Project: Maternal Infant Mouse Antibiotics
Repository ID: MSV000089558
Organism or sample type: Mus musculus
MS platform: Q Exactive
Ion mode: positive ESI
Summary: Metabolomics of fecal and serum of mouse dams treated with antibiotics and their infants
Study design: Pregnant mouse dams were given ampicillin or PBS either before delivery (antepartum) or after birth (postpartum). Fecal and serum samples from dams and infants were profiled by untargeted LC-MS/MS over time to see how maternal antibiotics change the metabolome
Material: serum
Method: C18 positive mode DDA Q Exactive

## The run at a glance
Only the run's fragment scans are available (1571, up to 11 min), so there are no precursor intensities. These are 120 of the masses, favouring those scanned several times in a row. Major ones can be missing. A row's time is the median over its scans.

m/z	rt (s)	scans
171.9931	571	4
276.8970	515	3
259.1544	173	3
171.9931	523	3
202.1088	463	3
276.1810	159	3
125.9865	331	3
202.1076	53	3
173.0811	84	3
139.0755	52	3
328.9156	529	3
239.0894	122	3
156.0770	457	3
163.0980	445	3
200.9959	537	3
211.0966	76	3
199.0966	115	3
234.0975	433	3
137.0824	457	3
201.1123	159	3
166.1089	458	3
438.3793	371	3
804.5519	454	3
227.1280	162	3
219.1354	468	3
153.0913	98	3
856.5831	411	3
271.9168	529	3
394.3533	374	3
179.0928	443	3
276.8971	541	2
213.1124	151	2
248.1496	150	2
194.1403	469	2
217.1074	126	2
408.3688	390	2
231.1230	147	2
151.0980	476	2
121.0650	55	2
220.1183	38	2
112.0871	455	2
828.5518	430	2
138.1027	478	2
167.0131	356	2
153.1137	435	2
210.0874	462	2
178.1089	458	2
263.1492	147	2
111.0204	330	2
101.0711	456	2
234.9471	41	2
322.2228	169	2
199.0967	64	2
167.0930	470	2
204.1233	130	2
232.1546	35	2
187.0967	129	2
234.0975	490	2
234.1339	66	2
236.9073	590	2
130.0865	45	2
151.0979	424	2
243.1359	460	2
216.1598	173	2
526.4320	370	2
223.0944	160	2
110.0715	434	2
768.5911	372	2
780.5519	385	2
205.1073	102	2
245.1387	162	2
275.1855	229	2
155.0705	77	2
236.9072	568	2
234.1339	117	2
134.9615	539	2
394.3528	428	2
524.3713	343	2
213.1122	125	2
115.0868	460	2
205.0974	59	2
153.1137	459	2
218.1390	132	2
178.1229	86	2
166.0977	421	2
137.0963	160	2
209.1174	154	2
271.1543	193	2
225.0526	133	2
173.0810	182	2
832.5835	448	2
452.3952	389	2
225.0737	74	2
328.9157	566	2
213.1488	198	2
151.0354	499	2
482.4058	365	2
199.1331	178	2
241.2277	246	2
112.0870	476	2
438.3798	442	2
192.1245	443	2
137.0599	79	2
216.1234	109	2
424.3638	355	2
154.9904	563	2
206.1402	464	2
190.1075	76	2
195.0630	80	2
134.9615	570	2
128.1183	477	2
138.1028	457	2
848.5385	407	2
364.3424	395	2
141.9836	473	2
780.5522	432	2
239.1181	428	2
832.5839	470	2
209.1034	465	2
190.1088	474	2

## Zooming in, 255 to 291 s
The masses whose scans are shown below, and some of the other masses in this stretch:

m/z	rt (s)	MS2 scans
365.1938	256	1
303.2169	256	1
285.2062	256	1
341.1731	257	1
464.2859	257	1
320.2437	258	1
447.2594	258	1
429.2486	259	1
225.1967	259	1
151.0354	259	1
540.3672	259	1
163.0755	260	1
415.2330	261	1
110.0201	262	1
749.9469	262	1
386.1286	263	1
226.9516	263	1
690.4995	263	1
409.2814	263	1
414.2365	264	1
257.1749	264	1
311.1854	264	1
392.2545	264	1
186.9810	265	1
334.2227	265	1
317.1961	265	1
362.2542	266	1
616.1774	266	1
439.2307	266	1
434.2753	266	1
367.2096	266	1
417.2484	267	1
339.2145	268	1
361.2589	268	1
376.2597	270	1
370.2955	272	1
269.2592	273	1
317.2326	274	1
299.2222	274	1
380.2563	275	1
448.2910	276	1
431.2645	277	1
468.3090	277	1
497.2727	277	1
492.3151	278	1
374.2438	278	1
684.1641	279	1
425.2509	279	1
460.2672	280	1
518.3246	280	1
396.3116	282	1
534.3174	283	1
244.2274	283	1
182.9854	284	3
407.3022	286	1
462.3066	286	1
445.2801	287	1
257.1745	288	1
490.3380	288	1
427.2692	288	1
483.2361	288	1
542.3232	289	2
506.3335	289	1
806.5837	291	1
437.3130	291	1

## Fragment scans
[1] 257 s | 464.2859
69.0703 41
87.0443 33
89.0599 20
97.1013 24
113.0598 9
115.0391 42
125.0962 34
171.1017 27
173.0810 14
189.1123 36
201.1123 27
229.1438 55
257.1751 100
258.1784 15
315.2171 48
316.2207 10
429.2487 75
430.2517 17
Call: Likely formula C22H38O9 ([M+NH4]+, ion C22H42NO9+). Estimated probability 0.97.
Annotated peaks: 429.2487 = C22H37O8+ (loss of H2O + NH3) | 315.2171 = C17H31O5+ | 257.1751 = C14H25O4+ | 229.1438 = C12H21O4+ | 201.1123 = C10H17O4+ | 189.1123 = C9H17O4+ | 173.0810 = C8H13O4+ | 171.1017 = C9H15O3+ | 125.0962 = C8H13O+ | 115.0391 = C5H7O3+ | 113.0598 = C6H9O2+ | 97.1013 = C7H13+ | 89.0599 = C4H9O2+ | 87.0443 = C4H7O2+ | 69.0703 = C5H9+

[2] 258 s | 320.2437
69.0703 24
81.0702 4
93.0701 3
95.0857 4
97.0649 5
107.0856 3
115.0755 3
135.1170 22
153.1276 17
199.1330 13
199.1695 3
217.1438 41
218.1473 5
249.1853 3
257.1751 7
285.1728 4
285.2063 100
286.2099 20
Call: Likely formula C16H30O5 ([M+NH4]+, ion C16H34NO5+). Estimated probability 0.99.
Annotated peaks: 285.2063 = C16H29O4+ (loss of H2O + NH3) | 257.1751 = C14H25O4+ | 217.1438 = C11H21O4+ | 153.1276 = C10H17O+ | 135.1170 = C10H15+ | 97.0649 = C6H9O+ | 81.0702 = C6H9+ | 69.0703 = C5H9+

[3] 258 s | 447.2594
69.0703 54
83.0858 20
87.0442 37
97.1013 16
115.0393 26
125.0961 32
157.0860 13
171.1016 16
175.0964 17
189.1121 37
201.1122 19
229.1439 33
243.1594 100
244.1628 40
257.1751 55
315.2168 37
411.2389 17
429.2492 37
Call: Elutes with scan 1, and the two masses fit one molecule, C22H38O9, as [M+NH4]+ there and [M+H]+ here. So this ion is probably C22H39O9+.
Annotated peaks: 429.2492 = C22H37O8+ (loss of H2O) | 411.2389 = C22H35O7+ (loss of 2 H2O) | 315.2168 = C17H31O5+ | 257.1751 = C14H25O4+ | 243.1594 = C13H23O4+ | 229.1439 = C12H21O4+ | 201.1122 = C10H17O4+ | 189.1121 = C9H17O4+ | 175.0964 = C8H15O4+ | 171.1016 = C9H15O3+ | 157.0860 = C8H13O3+ | 125.0961 = C8H13O+ | 115.0393 = C5H7O3+ | 97.1013 = C7H13+ | 87.0442 = C4H7O2+ | 83.0858 = C6H11+ | 69.0703 = C5H9+

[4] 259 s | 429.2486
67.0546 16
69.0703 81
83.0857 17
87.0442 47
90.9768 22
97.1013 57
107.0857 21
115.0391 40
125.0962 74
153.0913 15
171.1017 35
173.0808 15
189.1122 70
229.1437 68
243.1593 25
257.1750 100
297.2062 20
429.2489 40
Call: Appears at about the same time as scan 1, and the two masses fit one molecule, C22H38O9, as [M+NH4]+ there and [M+H-H2O]+ here. That would make the ion C22H37O8+.
Annotated peaks: 429.2489 = precursor | 297.2062 = C17H29O4+ | 257.1750 = C14H25O4+ | 243.1593 = C13H23O4+ | 229.1437 = C12H21O4+ | 189.1122 = C9H17O4+ | 173.0808 = C8H13O4+ | 171.1017 = C9H15O3+ | 153.0913 = C9H13O2+ | 125.0962 = C8H13O+ | 115.0391 = C5H7O3+ | 107.0857 = C8H11+ | 97.1013 = C7H13+ | 87.0442 = C4H7O2+ | 83.0857 = C6H11+ | 69.0703 = C5H9+ | 67.0546 = C5H7+

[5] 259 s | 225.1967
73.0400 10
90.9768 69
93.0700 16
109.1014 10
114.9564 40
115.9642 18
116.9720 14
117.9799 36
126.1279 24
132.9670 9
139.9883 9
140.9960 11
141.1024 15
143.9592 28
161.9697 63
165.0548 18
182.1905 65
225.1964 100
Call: Ion formula C13H25N2O+; adduct and structure open. A better scan would help confirm this. Some main peaks are unassigned, so the spectrum may be mixed.

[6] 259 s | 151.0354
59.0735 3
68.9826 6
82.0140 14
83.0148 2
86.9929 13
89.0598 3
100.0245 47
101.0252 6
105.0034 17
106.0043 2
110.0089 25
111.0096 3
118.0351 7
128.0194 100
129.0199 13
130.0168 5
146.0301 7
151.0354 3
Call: Probably not a sample metabolite as such: magnesium adduct ion, MgC5H7N2O2+. Estimated probability 0.79.

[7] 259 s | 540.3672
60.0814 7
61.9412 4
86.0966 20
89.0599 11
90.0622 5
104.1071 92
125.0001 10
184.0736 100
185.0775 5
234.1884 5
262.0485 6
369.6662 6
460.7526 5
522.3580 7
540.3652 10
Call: Likely formula C26H54NO8P ([M+H]+, ion C26H55NO8P+). Estimated probability 0.93. Class: Glycerophospholipids.
Annotated peaks: 540.3652 = precursor | 184.0736 = C5H15NO4P+ | 125.0001 = C2H6O4P+ | 104.1071 = C5H14NO+ | 89.0599 = C4H9O2+ | 86.0966 = C5H12N+ | 60.0814 = C3H10N+

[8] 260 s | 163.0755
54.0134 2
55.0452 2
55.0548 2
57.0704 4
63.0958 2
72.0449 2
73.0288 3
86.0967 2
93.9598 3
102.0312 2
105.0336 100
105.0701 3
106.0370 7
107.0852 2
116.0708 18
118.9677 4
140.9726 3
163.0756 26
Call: Ion formula C10H11O2+; adduct and structure open. A better scan would help confirm this. Estimated probability 0.95.
Annotated peaks: 163.0756 = precursor | 105.0336 = C7H5O+ (loss of C3H6O)
Chance of each structure for C10H10O2 [M+H]+: Benzoylacetone, CC(=O)CC(=O)c1ccccc1 (0.35) | Allyl benzoate, C=CCOC(=O)c1ccccc1 (0.16) | something else (0.49)

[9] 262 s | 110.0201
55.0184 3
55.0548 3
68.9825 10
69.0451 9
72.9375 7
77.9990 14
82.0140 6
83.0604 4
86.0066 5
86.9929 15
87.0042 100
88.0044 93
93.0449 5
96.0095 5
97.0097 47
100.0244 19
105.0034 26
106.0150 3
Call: Reads as inorganic or metal-containing ion. A better scan would help confirm this. Estimated probability 0.89.

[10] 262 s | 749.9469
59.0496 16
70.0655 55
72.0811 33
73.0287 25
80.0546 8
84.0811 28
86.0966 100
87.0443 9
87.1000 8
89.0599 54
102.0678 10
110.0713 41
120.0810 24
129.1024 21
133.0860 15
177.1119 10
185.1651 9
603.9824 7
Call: Small ions: 133.0860 C6H13O3+, 129.1024 C6H13N2O+, 120.0810 C8H10N+, 110.0713 C5H8N3+, 89.0599 C4H9O2+, 87.0443 C4H7O2+, 86.0966 C5H12N+, 84.0811 C5H10N+, 73.0287 C3H5O2+, 72.0811 C4H10N+, 70.0655 C4H8N+, 59.0496 C3H7O+.

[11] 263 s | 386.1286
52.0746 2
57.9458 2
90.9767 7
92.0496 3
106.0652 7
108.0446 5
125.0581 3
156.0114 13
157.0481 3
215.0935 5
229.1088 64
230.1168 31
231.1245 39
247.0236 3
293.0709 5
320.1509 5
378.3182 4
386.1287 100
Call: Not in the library, but it fragments like Sulfapyrazole (Cc1cc(NS(=O)(=O)c2ccc(N)cc2)n(-c2ccccc2)n1) offset by +57.0215 = +C2H3NO. Formula C18H19N5O3S, [M+H]+. Treat the relationship as a lead only.
Annotated peaks: 386.1287 = precursor | 293.0709 = C12H13N4O3S+ (loss of C6H7N) | 231.1245 = C12H15N4O+ | 230.1168 = C12H14N4O+• | 229.1088 = C12H13N4O+ | 215.0935 = C11H11N4O+ | 156.0114 = C6H6NO2S+ | 108.0446 = C6H6NO+ | 106.0652 = C7H8N+ | 92.0496 = C6H6N+

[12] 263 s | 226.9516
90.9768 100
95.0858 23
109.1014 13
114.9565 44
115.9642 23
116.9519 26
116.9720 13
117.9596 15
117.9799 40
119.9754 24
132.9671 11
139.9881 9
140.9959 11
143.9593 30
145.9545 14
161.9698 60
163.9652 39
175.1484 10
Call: Reads as salt cluster ion. Estimated probability 0.80.

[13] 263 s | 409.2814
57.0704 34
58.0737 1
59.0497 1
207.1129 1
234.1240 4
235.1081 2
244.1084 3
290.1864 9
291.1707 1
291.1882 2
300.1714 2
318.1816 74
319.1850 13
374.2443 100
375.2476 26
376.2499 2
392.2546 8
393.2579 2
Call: Likely formula C21H33N3O4 ([M+NH4]+, ion C21H37N4O4+). Estimated probability 0.84.
Annotated peaks: 392.2546 = C21H34N3O4+ (loss of NH3) | 374.2443 = C21H32N3O3+ (loss of H2O + NH3) | 290.1864 = C16H24N3O2+ | 234.1240 = C12H16N3O2+ | 57.0704 = C4H9+
Chance of each structure for C21H33N3O4 [M+NH4]+: CC(C)(C)C(=O)Nc1cc(NC(=O)C(C)(C)C)c(O)c(NC(=O)C(C)(C)C)c1 (in silico) (0.19) | something else (0.81)

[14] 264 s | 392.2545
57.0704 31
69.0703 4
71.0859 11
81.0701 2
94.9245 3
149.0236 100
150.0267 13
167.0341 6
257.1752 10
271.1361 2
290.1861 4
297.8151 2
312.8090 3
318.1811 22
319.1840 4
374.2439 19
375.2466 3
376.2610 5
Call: Elutes with scan 13, and together they fit one molecule, C21H33N3O4, as [M+NH4]+ there and [M+H]+ here. So this ion is probably C21H34N3O4+.
Annotated peaks: 374.2439 = C21H32N3O3+ (loss of H2O) | 318.1811 = C17H24N3O3+ (loss of C4H10O) | 290.1861 = C16H24N3O2+ | 257.1752 = C14H25O4+ | 167.0341 = C8H7O4+ | 149.0236 = C8H5O3+ | 71.0859 = C5H11+ | 69.0703 = C5H9+ | 57.0704 = C4H9+
Chance of each structure for C21H33N3O4 [M+H]+: CC(C)(C)C(=O)Nc1cc(NC(=O)C(C)(C)C)c(O)c(NC(=O)C(C)(C)C)c1 (in silico) (0.19) | something else (0.81)

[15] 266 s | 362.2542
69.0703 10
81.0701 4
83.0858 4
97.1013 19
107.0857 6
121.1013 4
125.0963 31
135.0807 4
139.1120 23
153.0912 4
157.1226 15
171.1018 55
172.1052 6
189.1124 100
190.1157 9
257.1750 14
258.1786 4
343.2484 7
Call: Likely formula C18H32O6 ([M+NH4]+, ion C18H36NO6+). Estimated probability 0.98. Class: Fatty Acyls.
Annotated peaks: 257.1750 = C14H25O4+ | 189.1124 = C9H17O4+ | 171.1018 = C9H15O3+ | 157.1226 = C9H17O2+ | 139.1120 = C9H15O+ | 125.0963 = C8H13O+ | 107.0857 = C8H11+ | 97.1013 = C7H13+ | 81.0701 = C6H9+ | 69.0703 = C5H9+

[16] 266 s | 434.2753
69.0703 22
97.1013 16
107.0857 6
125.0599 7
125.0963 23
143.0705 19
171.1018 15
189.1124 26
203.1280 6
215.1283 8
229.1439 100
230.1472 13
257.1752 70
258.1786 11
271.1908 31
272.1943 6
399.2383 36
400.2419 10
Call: Likely formula C21H36O8 ([M+NH4]+, ion C21H40NO8+). Estimated probability 0.98.
Annotated peaks: 399.2383 = C21H35O7+ (loss of H2O + NH3) | 271.1908 = C15H27O4+ | 257.1752 = C14H25O4+ | 229.1439 = C12H21O4+ | 215.1283 = C11H19O4+ | 203.1280 = C10H19O4+ | 189.1124 = C9H17O4+ | 171.1018 = C9H15O3+ | 143.0705 = C7H11O3+ | 125.0963 = C8H13O+ | 125.0599 = C7H9O2+ | 107.0857 = C8H11+ | 97.1013 = C7H13+ | 69.0703 = C5H9+
Chance of each structure for C21H36O8 [M+NH4]+: CC(C)(COC(=O)CCCCCCCC(=O)O)COC(=O)CCCCCC(=O)O (in silico) (0.21) | something else (0.79)

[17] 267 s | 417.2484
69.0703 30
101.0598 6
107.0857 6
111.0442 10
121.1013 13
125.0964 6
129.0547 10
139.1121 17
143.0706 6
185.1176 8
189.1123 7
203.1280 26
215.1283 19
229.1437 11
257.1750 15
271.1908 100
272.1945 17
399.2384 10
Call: Comes out with scan 16, and the two masses fit one molecule, C21H36O8, as [M+NH4]+ there and [M+H]+ here. The ion is then C21H37O8+.
Annotated peaks: 399.2384 = C21H35O7+ (loss of H2O) | 271.1908 = C15H27O4+ | 257.1750 = C14H25O4+ | 229.1437 = C12H21O4+ | 215.1283 = C11H19O4+ | 203.1280 = C10H19O4+ | 189.1123 = C9H17O4+ | 185.1176 = C10H17O3+ | 143.0706 = C7H11O3+ | 139.1121 = C9H15O+ | 129.0547 = C6H9O3+ | 125.0964 = C8H13O+ | 121.1013 = C9H13+ | 111.0442 = C6H7O2+ | 107.0857 = C8H11+ | 101.0598 = C5H9O2+ | 69.0703 = C5H9+
Chance of each structure for C21H36O8 [M+H]+: CC(C)(COC(=O)CCCCCCCCC(=O)O)COC(=O)CCCCC(=O)O (in silico) (0.20) | something else (0.80)

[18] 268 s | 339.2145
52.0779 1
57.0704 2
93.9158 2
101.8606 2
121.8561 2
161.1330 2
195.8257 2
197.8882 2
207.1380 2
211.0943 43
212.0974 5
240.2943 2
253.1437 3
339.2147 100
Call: Likely formula C17H32O5 ([M+Na]+, ion C17H32NaO5+). This ion alone may not settle the call. Estimated probability 0.91.
Annotated peaks: 339.2147 = precursor | 211.0943 = C9H16NaO4+ | 161.1330 = C12H17+ | 57.0704 = C4H9+

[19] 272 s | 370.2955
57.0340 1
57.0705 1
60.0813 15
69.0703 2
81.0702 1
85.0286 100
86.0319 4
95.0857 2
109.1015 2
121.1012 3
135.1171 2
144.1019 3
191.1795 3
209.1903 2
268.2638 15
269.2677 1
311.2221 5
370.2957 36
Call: Level 3: CAR 14:1 | C21H39NO4 | [M+H]+. The chain is known only by its carbons and double bonds.
Annotated peaks: 370.2957 = precursor | 311.2221 = C18H31O4+ (loss of C3H9N) | 268.2638 = C17H34NO+ | 85.0286 = C4H5O2+ | 60.0813 = C3H10N+

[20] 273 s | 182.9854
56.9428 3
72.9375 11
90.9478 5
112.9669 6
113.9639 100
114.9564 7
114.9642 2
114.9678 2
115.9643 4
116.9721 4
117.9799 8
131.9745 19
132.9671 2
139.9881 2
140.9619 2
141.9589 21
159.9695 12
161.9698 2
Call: Reads as inorganic or metal-containing ion. Estimated probability 0.80.

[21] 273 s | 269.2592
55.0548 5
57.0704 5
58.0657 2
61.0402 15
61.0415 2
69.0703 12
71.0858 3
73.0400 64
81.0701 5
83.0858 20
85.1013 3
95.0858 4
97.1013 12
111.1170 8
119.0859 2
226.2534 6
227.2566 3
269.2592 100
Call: Likely formula C16H32N2O ([M+H]+, ion C16H33N2O+). Estimated probability 0.79.
Annotated peaks: 269.2592 = precursor | 226.2534 = C15H32N+ (loss of HNCO) | 111.1170 = C8H15+ | 97.1013 = C7H13+ | 95.0858 = C7H11+ | 85.1013 = C6H13+ | 83.0858 = C6H11+ | 81.0701 = C6H9+ | 73.0400 = C2H5N2O+ | 69.0703 = C5H9+ | 57.0704 = C4H9+ | 55.0548 = C4H7+

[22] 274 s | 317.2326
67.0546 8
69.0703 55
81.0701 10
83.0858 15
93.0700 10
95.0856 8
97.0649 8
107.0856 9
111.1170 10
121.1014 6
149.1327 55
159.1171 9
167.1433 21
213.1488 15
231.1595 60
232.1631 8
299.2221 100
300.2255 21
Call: Likely formula C17H32O5 ([M+H]+, ion C17H33O5+). Estimated probability 0.99.
Annotated peaks: 299.2221 = C17H31O4+ (loss of H2O) | 231.1595 = C12H23O4+ (loss of C5H10O) | 213.1488 = C12H21O3+ | 167.1433 = C11H19O+ | 159.1171 = C12H15+ | 149.1327 = C11H17+ | 121.1014 = C9H13+ | 111.1170 = C8H15+ | 107.0856 = C8H11+ | 97.0649 = C6H9O+ | 95.0856 = C7H11+ | 93.0700 = C7H9+ | 83.0858 = C6H11+ | 81.0701 = C6H9+ | 69.0703 = C5H9+ | 67.0546 = C5H7+
Chance of each structure for C17H32O5 [M+H]+: CC(C)(CO)COC(=O)CCCCCCCCCCC(=O)O (in silico) (0.21) | 12-(5-hydroxypentoxy)-12-oxododecanoic acid, O=C(O)CCCCCCCCCCC(=O)OCCCCCO (0.05) | something else (0.74)

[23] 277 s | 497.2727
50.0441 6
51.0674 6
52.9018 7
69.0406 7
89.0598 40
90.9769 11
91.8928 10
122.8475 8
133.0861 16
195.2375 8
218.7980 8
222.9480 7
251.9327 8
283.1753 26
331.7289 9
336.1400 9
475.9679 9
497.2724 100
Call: Small ions: 133.0861 C6H13O3+, 89.0598 C4H9O2+.

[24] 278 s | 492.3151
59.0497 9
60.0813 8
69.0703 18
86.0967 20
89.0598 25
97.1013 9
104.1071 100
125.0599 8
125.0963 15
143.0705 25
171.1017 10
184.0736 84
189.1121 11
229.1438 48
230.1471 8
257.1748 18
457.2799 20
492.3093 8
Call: Tentative formulas, best first: C22H47NNaO9+, score 0.12. Small ions: 171.1017 C9H15O3+, 143.0705 C7H11O3+, 125.0963 C8H13O+, 125.0599 C7H9O2+, 104.1071 C5H14NO+, 97.1013 C7H13+, 89.0598 C4H9O2+, 86.0967 C5H12N+, 69.0703 C5H9+, 60.0813 C3H10N+, 59.0497 C3H7O+.

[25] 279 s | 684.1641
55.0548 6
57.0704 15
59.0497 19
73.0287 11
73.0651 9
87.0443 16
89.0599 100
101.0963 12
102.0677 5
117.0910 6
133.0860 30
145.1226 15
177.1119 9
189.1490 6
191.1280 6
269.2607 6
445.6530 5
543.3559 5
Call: Tentative formulas, best first: C25H34NO21+, score 0.10. Small ions: 145.1226 C8H17O2+, 133.0860 C6H13O3+, 117.0910 C6H13O2+, 101.0963 C6H13O+, 89.0599 C4H9O2+, 87.0443 C4H7O2+, 73.0651 C4H9O+, 73.0287 C3H5O2+, 59.0497 C3H7O+, 57.0704 C4H9+.

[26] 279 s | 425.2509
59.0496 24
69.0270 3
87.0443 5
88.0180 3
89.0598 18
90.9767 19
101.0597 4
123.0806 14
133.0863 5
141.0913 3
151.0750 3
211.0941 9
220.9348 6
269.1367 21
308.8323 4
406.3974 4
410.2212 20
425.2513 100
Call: Small ions: 141.0913 C8H13O2+, 133.0863 C6H13O3+, 123.0806 C8H11O+, 101.0597 C5H9O2+, 89.0598 C4H9O2+, 87.0443 C4H7O2+, 59.0496 C3H7O+.

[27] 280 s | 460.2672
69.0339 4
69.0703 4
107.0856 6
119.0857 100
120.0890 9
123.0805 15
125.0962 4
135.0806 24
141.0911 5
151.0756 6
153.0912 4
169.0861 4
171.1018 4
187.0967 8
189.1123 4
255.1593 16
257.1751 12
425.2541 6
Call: Tentative formulas, best first: C24H39NNaO6+, score 0.12. Small ions: 151.0756 C9H11O2+, 135.0806 C9H11O+, 123.0805 C8H11O+, 119.0857 C9H11+, 107.0856 C8H11+.

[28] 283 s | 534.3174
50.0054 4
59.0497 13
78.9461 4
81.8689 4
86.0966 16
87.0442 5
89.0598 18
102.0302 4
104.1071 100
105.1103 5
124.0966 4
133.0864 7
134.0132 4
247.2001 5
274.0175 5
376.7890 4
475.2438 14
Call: Likely formula C24H50NO8P ([M+Na]+, ion C24H50NNaO8P+). Estimated probability 0.72. Class: Glycerophospholipids. This ion alone may not settle the call.
Annotated peaks: 475.2438 = C21H41NaO8P+ (loss of C3H9N) | 133.0864 = C6H13O3+ | 104.1071 = C5H14NO+ | 89.0598 = C4H9O2+ | 87.0442 = C4H7O2+ | 86.0966 = C5H12N+ | 59.0497 = C3H7O+

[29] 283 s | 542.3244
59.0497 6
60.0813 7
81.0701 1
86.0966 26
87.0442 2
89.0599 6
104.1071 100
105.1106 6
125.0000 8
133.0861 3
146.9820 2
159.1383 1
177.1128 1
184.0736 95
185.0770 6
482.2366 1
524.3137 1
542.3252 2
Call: Likely the lipid LPC 20:5 (C28H48NO7P, [M+H]+). Estimated probability 0.81.
Annotated peaks: 542.3252 = precursor | 184.0736 = C5H15NO4P+ | 125.0000 = C2H6O4P+ | 104.1071 = C5H14NO+ | 86.0966 = C5H12N+ | 60.0813 = C3H10N+ | 59.0497 = C3H7O+

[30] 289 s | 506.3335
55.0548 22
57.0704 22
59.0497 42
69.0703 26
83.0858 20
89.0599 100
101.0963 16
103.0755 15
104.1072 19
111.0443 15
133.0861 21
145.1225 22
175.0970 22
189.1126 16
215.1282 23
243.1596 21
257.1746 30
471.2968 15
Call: Mass differences fit H2O + NH3 to 471.2968. Small ions: 145.1225 C8H17O2+, 133.0861 C6H13O3+, 111.0443 C6H7O2+, 104.1072 C5H14NO+, 103.0755 C5H11O2+, 101.0963 C6H13O+, 89.0599 C4H9O2+, 83.0858 C6H11+, 69.0703 C5H9+, 57.0704 C4H9+.

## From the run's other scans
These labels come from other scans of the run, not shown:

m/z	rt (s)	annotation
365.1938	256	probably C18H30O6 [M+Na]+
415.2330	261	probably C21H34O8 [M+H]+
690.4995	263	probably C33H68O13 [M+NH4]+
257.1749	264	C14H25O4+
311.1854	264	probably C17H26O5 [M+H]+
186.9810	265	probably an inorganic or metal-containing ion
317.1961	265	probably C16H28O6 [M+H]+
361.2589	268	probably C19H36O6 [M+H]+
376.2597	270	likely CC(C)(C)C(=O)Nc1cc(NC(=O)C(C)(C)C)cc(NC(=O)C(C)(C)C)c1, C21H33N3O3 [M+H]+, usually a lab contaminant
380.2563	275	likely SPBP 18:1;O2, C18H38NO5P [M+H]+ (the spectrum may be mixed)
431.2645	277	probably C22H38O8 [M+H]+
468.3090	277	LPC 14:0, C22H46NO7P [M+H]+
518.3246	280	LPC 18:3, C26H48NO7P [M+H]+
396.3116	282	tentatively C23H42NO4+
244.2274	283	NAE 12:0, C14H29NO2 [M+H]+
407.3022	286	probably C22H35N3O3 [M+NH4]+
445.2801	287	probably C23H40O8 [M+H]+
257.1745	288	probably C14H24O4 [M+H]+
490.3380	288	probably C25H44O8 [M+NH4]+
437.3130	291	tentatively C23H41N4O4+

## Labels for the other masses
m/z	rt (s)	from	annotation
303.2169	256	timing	probably [M+H]+ of the molecule that gives 320.2437 (C16H30O5)
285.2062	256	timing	probably [M+H-H2O]+ of the molecule that gives 320.2437 (C16H30O5)
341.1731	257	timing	probably [M+K]+ of the molecule that gives 320.2437 (C16H30O5)
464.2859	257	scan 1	probably C22H38O9 [M+NH4]+
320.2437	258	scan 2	probably C16H30O5 [M+NH4]+
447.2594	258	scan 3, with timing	probably [M+H]+ of the molecule that gives 464.2859 (C22H38O9)
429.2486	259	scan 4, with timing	probably [M+H-H2O]+ of the molecule that gives 464.2859 (C22H38O9)
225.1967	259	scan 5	probably C13H25N2O+ (the spectrum may be mixed)
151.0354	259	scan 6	probably a magnesium adduct ion
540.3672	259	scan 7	probably C26H54NO8P [M+H]+
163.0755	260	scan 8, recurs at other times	probably C10H11O2+ (perhaps background, or a peak's tail)
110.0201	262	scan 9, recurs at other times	probably an inorganic or metal-containing ion (perhaps background, or a peak's tail)
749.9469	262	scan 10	unassigned
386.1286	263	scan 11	probably C18H19N5O3S [M+H]+
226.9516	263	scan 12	probably a salt cluster ion
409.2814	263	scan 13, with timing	probably [M+NH4]+ of the molecule that gives 392.2545 (C21H33N3O4)
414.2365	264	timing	probably [M+Na]+ of the molecule that gives 392.2545 (C21H33N3O4)
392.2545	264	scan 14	probably C21H33N3O4 [M+H]+
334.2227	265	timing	probably [M+NH4]+ of the molecule that gives 317.1961 (C16H28O6)
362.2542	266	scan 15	probably C18H32O6 [M+NH4]+
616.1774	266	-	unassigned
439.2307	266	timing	probably [M+Na]+ of the molecule that gives 417.2484 (C21H36O8)
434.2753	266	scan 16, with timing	probably [M+NH4]+ of the molecule that gives 417.2484 (C21H36O8)
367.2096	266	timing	probably [M+Na]+ of the molecule that gives 362.2542 (C18H32O6)
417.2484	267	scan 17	probably C21H36O8 [M+H]+
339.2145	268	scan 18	probably C17H32O5 [M+Na]+
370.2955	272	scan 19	CAR 14:1, C21H39NO4 [M+H]+
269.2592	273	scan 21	probably C16H32N2O [M+H]+
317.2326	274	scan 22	probably C17H32O5 [M+H]+
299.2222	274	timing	probably [M+H-H2O]+ of the molecule that gives 317.2326 (C17H32O5)
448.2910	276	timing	probably [M+NH4]+ of the molecule that gives 431.2645 (C22H38O8)
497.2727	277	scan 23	unassigned
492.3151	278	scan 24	unassigned
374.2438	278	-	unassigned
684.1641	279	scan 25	unassigned
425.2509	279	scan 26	unassigned
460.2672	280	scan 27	unassigned
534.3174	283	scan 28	probably C24H50NO8P [M+Na]+
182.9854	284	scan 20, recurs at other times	probably an inorganic or metal-containing ion (perhaps background, or a peak's tail)
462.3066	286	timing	probably [M+NH4]+ of the molecule that gives 445.2801 (C23H40O8)
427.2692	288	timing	probably [M+H-H2O]+ of the molecule that gives 445.2801 (C23H40O8)
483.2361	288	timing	probably [M+K]+ of the molecule that gives 445.2801 (C23H40O8)
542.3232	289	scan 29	likely LPC 20:5, C28H48NO7P [M+H]+
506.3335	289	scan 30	unassigned
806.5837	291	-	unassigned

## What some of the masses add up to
- At 257 s, 3 masses probably come from one molecule, C22H38O9: 464.2859 [M+NH4]+, 447.2594 [M+H]+ and 429.2486 [M+H-H2O]+.
- At 258 s, 4 masses probably come from one molecule, C16H30O5: 320.2437 [M+NH4]+, 303.2169 [M+H]+, 341.1731 [M+K]+ and 285.2062 [M+H-H2O]+.
- At 264 s, 3 masses probably come from one molecule, C21H33N3O4: 392.2545 [M+H]+, 414.2365 [M+Na]+ and 409.2814 [M+NH4]+.
- At 265 s, 2 masses probably come from one molecule, C16H28O6: 317.1961 [M+H]+ and 334.2227 [M+NH4]+.
- At 266 s, 2 masses probably come from one molecule, C18H32O6: 362.2542 [M+NH4]+ and 367.2096 [M+Na]+.
- At 267 s, 3 masses probably come from one molecule, C21H36O8: 417.2484 [M+H]+, 439.2307 [M+Na]+ and 434.2753 [M+NH4]+.
- At 274 s, 2 masses probably come from one molecule, C17H32O5: 317.2326 [M+H]+ and 299.2222 [M+H-H2O]+.
- At 277 s, 2 masses probably come from one molecule, C22H38O8: 431.2645 [M+H]+ and 448.2910 [M+NH4]+.
- At 287 s, 4 masses probably come from one molecule, C23H40O8: 445.2801 [M+H]+, 462.3066 [M+NH4]+, 483.2361 [M+K]+ and 427.2692 [M+H-H2O]+.